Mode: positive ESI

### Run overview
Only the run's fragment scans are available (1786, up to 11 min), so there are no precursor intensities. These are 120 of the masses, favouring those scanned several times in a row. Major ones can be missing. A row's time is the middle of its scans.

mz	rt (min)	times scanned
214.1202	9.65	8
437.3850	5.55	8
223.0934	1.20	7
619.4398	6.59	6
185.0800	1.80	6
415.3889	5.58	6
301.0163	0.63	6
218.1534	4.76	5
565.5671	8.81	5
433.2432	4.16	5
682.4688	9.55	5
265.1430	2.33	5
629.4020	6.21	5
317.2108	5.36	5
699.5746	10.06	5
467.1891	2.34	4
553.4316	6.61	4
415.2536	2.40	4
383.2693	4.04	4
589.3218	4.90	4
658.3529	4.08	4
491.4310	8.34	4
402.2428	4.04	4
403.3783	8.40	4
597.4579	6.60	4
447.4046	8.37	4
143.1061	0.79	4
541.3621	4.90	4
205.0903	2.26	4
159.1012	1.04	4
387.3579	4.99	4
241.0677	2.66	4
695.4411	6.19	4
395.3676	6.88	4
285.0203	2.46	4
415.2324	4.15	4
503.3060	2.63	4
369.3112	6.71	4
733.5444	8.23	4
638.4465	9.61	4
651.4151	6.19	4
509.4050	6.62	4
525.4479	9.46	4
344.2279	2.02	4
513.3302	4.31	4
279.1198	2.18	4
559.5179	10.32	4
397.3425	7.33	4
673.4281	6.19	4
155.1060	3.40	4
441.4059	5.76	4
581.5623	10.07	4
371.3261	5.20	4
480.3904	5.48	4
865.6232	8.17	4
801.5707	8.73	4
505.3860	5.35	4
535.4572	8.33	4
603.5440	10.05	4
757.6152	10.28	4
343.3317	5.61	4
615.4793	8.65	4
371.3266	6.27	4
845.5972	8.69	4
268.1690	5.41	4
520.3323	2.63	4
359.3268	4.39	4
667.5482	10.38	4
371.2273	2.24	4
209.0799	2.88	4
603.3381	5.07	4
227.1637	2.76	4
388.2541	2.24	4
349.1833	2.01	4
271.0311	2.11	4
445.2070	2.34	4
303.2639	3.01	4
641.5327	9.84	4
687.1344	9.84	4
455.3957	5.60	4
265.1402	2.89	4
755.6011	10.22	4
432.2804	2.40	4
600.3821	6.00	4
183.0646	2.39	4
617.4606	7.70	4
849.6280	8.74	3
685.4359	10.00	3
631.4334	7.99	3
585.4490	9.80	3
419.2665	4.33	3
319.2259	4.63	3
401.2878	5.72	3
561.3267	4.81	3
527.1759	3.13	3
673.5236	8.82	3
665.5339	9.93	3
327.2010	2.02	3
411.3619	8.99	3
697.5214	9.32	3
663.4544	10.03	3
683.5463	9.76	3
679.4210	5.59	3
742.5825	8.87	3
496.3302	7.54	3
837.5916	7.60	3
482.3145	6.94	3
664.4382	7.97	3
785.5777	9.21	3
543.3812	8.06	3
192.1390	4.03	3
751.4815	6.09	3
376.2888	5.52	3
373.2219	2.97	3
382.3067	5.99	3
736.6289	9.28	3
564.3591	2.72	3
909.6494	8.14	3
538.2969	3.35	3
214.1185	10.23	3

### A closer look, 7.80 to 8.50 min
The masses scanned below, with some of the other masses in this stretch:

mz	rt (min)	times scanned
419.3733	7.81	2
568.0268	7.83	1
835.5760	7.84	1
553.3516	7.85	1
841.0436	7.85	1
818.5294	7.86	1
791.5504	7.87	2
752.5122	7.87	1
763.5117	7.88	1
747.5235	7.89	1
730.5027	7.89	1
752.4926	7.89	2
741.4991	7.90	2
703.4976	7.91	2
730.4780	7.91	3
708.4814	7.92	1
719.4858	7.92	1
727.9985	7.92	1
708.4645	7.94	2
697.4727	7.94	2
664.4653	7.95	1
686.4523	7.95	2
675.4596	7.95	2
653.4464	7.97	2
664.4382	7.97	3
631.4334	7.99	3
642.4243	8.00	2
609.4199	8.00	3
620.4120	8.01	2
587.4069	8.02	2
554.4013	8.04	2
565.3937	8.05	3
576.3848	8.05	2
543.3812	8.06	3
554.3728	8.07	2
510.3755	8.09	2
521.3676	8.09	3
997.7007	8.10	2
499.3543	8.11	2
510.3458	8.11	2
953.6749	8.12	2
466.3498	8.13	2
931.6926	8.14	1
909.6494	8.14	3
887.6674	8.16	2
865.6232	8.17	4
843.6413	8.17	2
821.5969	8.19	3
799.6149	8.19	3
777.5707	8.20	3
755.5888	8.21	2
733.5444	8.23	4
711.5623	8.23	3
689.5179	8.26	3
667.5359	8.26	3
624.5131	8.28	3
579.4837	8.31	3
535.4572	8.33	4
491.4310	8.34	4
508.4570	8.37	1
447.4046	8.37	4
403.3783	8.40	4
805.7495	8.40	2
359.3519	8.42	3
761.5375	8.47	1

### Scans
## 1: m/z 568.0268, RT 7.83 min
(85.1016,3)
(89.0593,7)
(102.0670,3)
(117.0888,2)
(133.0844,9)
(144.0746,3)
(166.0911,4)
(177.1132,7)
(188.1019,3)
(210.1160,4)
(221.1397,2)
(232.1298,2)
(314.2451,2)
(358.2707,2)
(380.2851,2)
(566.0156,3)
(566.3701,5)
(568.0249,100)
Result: Low-mass fragments fit 89.0593 C4H9O2+. Commonly read as 89.0593 (polyethylene glycol unit), though other structures fit. No confident formula. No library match.

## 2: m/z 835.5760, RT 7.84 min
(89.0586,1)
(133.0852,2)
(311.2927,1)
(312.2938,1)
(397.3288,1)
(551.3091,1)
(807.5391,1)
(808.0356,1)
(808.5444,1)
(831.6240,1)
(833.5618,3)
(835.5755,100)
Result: Best ion formula, uncertain: C42H84NaO14+. Another ion of the same compound would help confirm this.
Annotated peaks:
  m/z 89.0586 C4H9O2+
  m/z 133.0852 C6H13O3+
  m/z 311.2927 C20H39O2+
  m/z 397.3288 C24H45O4+
  m/z 807.5391 C40H80NaO14+ loss of C2H4
  m/z 835.5755 C42H84NaO14+ (precursor)

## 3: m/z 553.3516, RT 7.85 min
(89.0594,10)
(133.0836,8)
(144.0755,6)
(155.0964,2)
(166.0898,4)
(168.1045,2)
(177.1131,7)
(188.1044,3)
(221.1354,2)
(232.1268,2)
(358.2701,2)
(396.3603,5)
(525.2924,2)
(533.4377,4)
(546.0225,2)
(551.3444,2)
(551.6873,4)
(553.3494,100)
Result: Best ion formula, uncertain: C32H50NaO6+. A better scan would help confirm this.

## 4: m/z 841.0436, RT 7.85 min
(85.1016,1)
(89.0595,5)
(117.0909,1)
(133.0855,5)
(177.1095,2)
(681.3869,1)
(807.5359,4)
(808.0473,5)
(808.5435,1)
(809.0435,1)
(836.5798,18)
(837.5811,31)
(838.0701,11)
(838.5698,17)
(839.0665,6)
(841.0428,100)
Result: Low-mass fragments fit 133.0855 C6H13O3+, 89.0595 C4H9O2+. Commonly read as 133.0855 (polyethylene glycol unit), though other structures fit. No confident formula. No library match.

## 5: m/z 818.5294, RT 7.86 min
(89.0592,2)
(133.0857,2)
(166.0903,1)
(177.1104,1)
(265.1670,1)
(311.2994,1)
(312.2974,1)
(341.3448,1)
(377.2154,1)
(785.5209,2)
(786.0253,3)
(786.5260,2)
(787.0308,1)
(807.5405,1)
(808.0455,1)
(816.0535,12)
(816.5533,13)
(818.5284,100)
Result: Best ion formula, uncertain: C46H77NO9P+. A better scan would help confirm this.

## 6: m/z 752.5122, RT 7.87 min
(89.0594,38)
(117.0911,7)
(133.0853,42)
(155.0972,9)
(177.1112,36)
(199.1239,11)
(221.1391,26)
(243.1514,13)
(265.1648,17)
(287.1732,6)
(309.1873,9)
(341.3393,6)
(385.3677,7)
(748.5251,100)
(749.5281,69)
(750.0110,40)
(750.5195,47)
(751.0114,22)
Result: Low-mass fragments fit 133.0853 C6H13O3+, 117.0911 C6H13O2+, 89.0594 C4H9O2+. Commonly read as 133.0853 (polyethylene glycol unit), 89.0594 (polyethylene glycol unit), though other structures fit. No confident formula. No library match.

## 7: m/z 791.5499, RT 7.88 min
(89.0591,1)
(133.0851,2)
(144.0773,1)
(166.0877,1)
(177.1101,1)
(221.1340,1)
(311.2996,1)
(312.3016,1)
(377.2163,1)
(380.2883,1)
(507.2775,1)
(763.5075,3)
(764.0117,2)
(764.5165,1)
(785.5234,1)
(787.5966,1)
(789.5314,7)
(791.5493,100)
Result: Best ion formula, uncertain: C41H80N2O10P+. A better scan would help confirm this.

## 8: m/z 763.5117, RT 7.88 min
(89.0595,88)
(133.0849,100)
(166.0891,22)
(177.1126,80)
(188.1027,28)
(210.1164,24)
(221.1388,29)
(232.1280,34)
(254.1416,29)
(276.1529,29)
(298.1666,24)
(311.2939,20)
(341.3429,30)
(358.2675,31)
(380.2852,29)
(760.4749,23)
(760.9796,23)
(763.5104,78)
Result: Low-mass fragments fit 89.0595 C4H9O2+. Commonly read as 89.0595 (polyethylene glycol unit), though other structures fit. No confident formula. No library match.

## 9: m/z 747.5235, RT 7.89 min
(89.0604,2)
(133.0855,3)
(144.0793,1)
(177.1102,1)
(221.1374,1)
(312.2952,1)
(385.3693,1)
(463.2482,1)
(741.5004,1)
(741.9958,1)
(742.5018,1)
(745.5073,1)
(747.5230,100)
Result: Best ion formula, uncertain: C38H76NaO12+. A better scan would help confirm this.

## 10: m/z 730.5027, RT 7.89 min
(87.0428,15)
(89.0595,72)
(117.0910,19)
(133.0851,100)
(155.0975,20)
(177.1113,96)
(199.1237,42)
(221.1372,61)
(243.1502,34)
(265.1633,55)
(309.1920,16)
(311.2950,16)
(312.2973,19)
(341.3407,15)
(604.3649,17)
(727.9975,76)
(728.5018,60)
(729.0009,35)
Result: Low-mass fragments fit 133.0851 C6H13O3+, 117.0910 C6H13O2+, 89.0595 C4H9O2+, 87.0428 C4H7O2+. Commonly read as 133.0851 (polyethylene glycol unit), 89.0595 (polyethylene glycol unit), though other structures fit. No confident formula. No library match.

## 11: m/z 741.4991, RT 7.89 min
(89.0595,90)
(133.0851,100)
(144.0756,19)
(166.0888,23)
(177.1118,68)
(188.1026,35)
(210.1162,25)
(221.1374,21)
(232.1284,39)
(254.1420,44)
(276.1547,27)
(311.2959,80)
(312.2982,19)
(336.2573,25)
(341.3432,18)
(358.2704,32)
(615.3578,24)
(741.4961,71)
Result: Low-mass fragments fit 144.0756 C5H10N3O2+, 133.0851 C6H13O3+, 89.0595 C4H9O2+. Commonly read as 133.0851 (polyethylene glycol unit), 89.0595 (polyethylene glycol unit), though other structures fit. No confident formula. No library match.

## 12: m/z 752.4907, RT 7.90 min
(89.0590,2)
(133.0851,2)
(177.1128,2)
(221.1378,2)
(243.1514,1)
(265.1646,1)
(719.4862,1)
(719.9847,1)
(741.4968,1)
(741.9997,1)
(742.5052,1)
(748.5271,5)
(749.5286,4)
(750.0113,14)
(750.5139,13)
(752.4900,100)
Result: Low-mass fragments fit 133.0851 C6H13O3+, 89.0590 C4H9O2+. Commonly read as 133.0851 (polyethylene glycol unit), though other structures fit. No confident formula. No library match.

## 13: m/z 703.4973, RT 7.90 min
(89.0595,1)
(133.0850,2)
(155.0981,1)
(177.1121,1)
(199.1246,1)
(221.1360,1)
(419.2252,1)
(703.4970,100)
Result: C36H72NaO11+; most likely C36H72O11 as [M+Na]+. No structure assigned. Class: Fatty Acyls. A better scan would help confirm this.
Annotated peaks:
  m/z 89.0595 C4H9O2+
  m/z 133.0850 C6H13O3+
  m/z 703.4970 C36H72NaO11+ (precursor)
Chance of each structure for C36H72O11 [M+Na]+:
  CCCCCCCCCCCCCCCCCC(=O)OCCOCCOCCOCCOCCOCCOCCOCCOCCO, p=35%
  other, p=65%

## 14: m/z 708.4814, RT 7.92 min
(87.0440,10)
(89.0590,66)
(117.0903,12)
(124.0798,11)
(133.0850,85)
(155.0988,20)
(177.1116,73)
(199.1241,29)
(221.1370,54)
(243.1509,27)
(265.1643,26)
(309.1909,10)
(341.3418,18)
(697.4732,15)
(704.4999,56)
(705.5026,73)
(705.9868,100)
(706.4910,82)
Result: Low-mass fragments fit 117.0903 C6H13O2+, 89.0590 C4H9O2+, 87.0440 C4H7O2+. Commonly read as 89.0590 (polyethylene glycol unit), though other structures fit. No confident formula. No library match.

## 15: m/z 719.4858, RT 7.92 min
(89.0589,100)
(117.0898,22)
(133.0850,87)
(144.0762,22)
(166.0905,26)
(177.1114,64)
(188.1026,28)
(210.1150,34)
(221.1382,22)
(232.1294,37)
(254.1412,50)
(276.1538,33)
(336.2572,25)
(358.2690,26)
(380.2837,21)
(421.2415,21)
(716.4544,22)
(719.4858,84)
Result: Low-mass fragments fit 144.0762 C5H10N3O2+, 89.0589 C4H9O2+. Commonly read as 89.0589 (polyethylene glycol unit), though other structures fit. No confident formula. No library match.

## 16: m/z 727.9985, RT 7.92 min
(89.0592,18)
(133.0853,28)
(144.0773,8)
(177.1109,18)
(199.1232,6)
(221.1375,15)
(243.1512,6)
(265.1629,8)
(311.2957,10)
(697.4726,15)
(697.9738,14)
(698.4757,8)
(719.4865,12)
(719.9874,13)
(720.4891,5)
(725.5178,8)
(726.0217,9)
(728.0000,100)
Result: Low-mass fragments fit 133.0853 C6H13O3+, 89.0592 C4H9O2+. Commonly read as 133.0853 (polyethylene glycol unit), 89.0592 (polyethylene glycol unit), though other structures fit. No confident formula. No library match.

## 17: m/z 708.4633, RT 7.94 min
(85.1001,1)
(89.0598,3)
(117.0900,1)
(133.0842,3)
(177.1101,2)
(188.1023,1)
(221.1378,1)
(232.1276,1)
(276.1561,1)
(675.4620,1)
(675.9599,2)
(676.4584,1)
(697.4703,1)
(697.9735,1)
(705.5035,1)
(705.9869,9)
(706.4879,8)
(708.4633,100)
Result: Low-mass fragments fit 89.0598 C4H9O2+, 85.1001 C6H13+. Commonly read as 89.0598 (polyethylene glycol unit), though other structures fit. No confident formula. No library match.

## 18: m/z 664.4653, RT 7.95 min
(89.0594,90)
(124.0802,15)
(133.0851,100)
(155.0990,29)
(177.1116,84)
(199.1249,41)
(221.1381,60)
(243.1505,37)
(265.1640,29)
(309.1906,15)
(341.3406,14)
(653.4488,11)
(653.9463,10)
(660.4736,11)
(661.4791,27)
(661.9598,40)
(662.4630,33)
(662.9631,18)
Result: Low-mass fragments fit 133.0851 C6H13O3+, 89.0594 C4H9O2+. Commonly read as 133.0851 (polyethylene glycol unit), 89.0594 (polyethylene glycol unit), though other structures fit. No confident formula. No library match.

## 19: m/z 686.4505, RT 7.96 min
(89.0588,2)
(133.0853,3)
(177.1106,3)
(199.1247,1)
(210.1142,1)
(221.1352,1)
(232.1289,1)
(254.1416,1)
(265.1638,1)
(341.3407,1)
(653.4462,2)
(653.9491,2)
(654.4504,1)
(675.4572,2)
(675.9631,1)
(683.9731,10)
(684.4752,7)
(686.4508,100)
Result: Low-mass fragments fit 133.0853 C6H13O3+, 89.0588 C4H9O2+. Commonly read as 133.0853 (polyethylene glycol unit), 89.0588 (polyethylene glycol unit), though other structures fit. No confident formula. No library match.

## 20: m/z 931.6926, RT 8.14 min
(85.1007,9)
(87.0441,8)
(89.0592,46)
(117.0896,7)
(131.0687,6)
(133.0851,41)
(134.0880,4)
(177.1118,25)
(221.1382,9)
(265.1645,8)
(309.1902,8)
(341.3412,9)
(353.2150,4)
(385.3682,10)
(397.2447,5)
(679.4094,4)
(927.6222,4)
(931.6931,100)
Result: C48H99O16+; most likely C48H98O16 as [M+H]+. No structure assigned.
Annotated peaks:
  m/z 85.1007 C6H13+
  m/z 87.0441 C4H7O2+
  m/z 89.0592 C4H9O2+
  m/z 117.0896 C6H13O2+
  m/z 131.0687 C6H11O3+
  m/z 133.0851 C6H13O3+
  m/z 221.1382 C10H21O5+
  m/z 309.1902 C14H29O7+
  m/z 341.3412 C22H45O2+
  m/z 353.2150 C16H33O8+
  m/z 679.4094 C30H63O16+
  m/z 931.6931 C48H99O16+ (precursor)
Chance of each structure for C48H98O16 [M+H]+:
  CCCCCCCCCCCCCCCCCCOCCOCCOCCOCCOCCOCCOCCOCCOCCOCCOCCOCCOCCOCCOCCO, p=39%
  other, p=61%

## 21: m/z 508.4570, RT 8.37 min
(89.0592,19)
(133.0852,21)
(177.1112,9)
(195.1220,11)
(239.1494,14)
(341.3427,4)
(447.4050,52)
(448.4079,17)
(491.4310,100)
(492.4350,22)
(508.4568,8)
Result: Composition C28H62NO6+; not identified further. Another ion of the same compound would help confirm this.

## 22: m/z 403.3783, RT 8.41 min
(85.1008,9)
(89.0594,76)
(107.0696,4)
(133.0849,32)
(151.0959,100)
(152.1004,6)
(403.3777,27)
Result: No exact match. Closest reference: Triethylene Glycol Monododecyl Ether, CCCCCCCCCCCCOCCOCCOCCO ([M+H]+ 319.2843), shifted by +84.0939 (+C6H12). Formula C24H50O4, [M+H]+. Likely change: C6H12 more (longer chain).
Annotated peaks:
  m/z 85.1008 C6H13+
  m/z 107.0696 C4H11O3+
  m/z 151.0959 C6H15O4+
  m/z 403.3777 C24H51O4+ (precursor)

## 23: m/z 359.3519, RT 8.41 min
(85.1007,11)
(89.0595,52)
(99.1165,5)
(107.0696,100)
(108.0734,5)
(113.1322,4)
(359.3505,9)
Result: C22H47O3+; most likely C22H46O3 as [M+H]+. No structure assigned.
Annotated peaks:
  m/z 85.1007 C6H13+
  m/z 99.1165 C7H15+
  m/z 107.0696 C4H11O3+
  m/z 113.1322 C8H17+
  m/z 359.3505 C22H47O3+ (precursor)
Chance of each structure for C22H46O3 [M+H]+:
  2-(2-octadecoxyethoxy)ethanol, CCCCCCCCCCCCCCCCCCOCCOCCO, p=42%
  2-[2-(16-methylheptadecoxy)ethoxy]ethanol, CC(C)CCCCCCCCCCCCCCCOCCOCCO, p=6%
  other, p=52%

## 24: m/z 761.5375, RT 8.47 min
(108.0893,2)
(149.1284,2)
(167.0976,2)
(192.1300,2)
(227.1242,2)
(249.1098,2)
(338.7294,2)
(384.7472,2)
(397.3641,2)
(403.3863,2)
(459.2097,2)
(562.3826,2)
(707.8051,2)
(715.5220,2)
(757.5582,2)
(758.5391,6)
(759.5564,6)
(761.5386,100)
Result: No confident formula. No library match.

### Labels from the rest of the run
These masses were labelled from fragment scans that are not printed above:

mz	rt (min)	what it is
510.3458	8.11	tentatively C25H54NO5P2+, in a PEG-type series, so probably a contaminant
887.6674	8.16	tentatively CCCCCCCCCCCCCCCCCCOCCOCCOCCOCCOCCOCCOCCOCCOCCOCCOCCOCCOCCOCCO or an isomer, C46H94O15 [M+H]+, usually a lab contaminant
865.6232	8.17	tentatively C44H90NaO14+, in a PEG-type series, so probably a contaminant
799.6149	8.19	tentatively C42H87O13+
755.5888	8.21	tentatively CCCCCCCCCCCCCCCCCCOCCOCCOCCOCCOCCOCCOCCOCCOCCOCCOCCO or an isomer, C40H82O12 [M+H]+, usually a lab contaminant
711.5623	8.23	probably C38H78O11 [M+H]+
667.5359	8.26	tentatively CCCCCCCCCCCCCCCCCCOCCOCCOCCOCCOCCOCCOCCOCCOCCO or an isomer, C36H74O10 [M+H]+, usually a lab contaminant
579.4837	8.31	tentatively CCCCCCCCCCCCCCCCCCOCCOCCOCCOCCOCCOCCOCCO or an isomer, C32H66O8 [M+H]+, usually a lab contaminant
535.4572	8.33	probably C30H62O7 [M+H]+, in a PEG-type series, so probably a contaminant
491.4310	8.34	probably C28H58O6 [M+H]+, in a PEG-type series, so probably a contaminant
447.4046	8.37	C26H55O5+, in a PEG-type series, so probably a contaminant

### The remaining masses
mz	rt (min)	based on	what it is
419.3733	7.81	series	likely an ethoxylated polymer, one of a series with steps of C2H4O
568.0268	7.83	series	likely an ethoxylated polymer, one of a series with steps of C2H4O
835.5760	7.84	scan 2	tentatively C42H84NaO14+
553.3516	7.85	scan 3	tentatively C32H50NaO6+, in a PEG-type series, so probably a contaminant
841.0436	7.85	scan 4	unknown
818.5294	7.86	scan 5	tentatively C46H77NO9P+, in a PEG-type series, so probably a contaminant
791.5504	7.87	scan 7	tentatively C41H80N2O10P+
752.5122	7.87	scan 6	unknown
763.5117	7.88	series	likely an ethoxylated polymer, one of a series with steps of C2H4O
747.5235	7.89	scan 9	tentatively C38H76NaO12+
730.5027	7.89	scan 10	unknown
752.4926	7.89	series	likely an ethoxylated polymer, one of a series with steps of C2H4O
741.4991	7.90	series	likely an ethoxylated polymer, one of a series with steps of C2H4O
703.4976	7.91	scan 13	probably C36H72O11 [M+Na]+
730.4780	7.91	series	likely an ethoxylated polymer, one of a series with steps of C2H4O
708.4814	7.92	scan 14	unknown
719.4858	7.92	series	likely an ethoxylated polymer, one of a series with steps of C2H4O
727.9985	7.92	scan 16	unknown
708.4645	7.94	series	likely an ethoxylated polymer, one of a series with steps of C2H4O
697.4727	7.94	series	likely an ethoxylated polymer, one of a series with steps of C2H4O
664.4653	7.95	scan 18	unknown
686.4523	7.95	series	likely an ethoxylated polymer, one of a series with steps of C2H4O
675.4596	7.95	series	likely an ethoxylated polymer, one of a series with steps of C2H4O
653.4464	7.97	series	likely an ethoxylated polymer, one of a series with steps of C2H4O
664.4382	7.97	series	likely an ethoxylated polymer, one of a series with steps of C2H4O
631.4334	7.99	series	likely an ethoxylated polymer, one of a series with steps of C2H4O
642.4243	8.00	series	likely an ethoxylated polymer, one of a series with steps of C2H4O
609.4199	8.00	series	likely an ethoxylated polymer, one of a series with steps of C2H4O
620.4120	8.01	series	likely an ethoxylated polymer, one of a series with steps of C2H4O
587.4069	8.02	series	likely an ethoxylated polymer, one of a series with steps of C2H4O
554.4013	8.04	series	likely an ethoxylated polymer, one of a series with steps of C2H4O
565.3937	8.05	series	likely an ethoxylated polymer, one of a series with steps of C2H4O
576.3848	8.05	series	likely an ethoxylated polymer, one of a series with steps of C2H4O
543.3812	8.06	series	likely an ethoxylated polymer, one of a series with steps of C2H4O
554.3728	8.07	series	likely an ethoxylated polymer, one of a series with steps of C2H4O
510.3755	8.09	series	likely an ethoxylated polymer, one of a series with steps of C2H4O
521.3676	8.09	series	likely an ethoxylated polymer, one of a series with steps of C2H4O
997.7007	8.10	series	likely an ethoxylated polymer, one of a series with steps of C2H4O
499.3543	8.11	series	likely an ethoxylated polymer, one of a series with steps of C2H4O
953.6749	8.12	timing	probably [M+Na]+ of the molecule that gives 931.6926 (C48H98O16)
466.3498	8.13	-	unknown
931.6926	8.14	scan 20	probably C48H98O16 [M+H]+
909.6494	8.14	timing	probably [M+Na]+ of the molecule that gives 887.6674 (C46H94O15), usually a lab contaminant
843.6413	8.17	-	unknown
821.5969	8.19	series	likely an ethoxylated polymer, one of a series with steps of C2H4O
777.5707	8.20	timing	probably [M+Na]+ of the molecule that gives 755.5888 (C40H82O12), usually a lab contaminant
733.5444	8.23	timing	probably [M+Na]+ of the molecule that gives 711.5623 (C38H78O11)
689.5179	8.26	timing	probably [M+Na]+ of the molecule that gives 667.5359 (C36H74O10), usually a lab contaminant
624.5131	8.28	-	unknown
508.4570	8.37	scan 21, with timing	probably [M+NH4]+ of the molecule that gives 491.4310 (C28H58O6), in a PEG-type series, so probably a contaminant
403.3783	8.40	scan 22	probably C24H50O4 [M+H]+, in a PEG-type series, so probably a contaminant
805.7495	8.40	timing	probably [2M+H]+ of the molecule that gives 403.3783 (C24H50O4), in a PEG-type series, so probably a contaminant
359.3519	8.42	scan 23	probably C22H46O3 [M+H]+, in a PEG-type series, so probably a contaminant
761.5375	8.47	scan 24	unknown

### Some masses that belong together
- At 8.14 min, 2 masses probably come from one molecule, C48H98O16: 931.6926 [M+H]+ and 953.6749 [M+Na]+.
- At 8.16 min, 2 masses probably come from one molecule, tentatively CCCCCCCCCCCCCCCCCCOCCOCCOCCOCCOCCOCCOCCOCCOCCOCCOCCOCCOCCOCCO or an isomer (C46H94O15), usually a lab contaminant: 887.6674 [M+H]+ and 909.6494 [M+Na]+.
- At 8.21 min, 2 masses probably come from one molecule, tentatively CCCCCCCCCCCCCCCCCCOCCOCCOCCOCCOCCOCCOCCOCCOCCOCCOCCO or an isomer (C40H82O12), usually a lab contaminant: 755.5888 [M+H]+ and 777.5707 [M+Na]+.
- At 8.23 min, 2 masses probably come from one molecule, C38H78O11: 711.5623 [M+H]+ and 733.5444 [M+Na]+.
- At 8.26 min, 2 masses probably come from one molecule, tentatively CCCCCCCCCCCCCCCCCCOCCOCCOCCOCCOCCOCCOCCOCCOCCO or an isomer (C36H74O10), usually a lab contaminant: 667.5359 [M+H]+ and 689.5179 [M+Na]+.
- At 8.34 min, 2 masses probably come from one molecule, C28H58O6, in a PEG-type series, so probably a contaminant: 491.4310 [M+H]+ and 508.4570 [M+NH4]+.
- At 8.40 min, 2 masses probably come from one molecule, C24H50O4, in a PEG-type series, so probably a contaminant: 403.3783 [M+H]+ and 805.7495 [2M+H]+.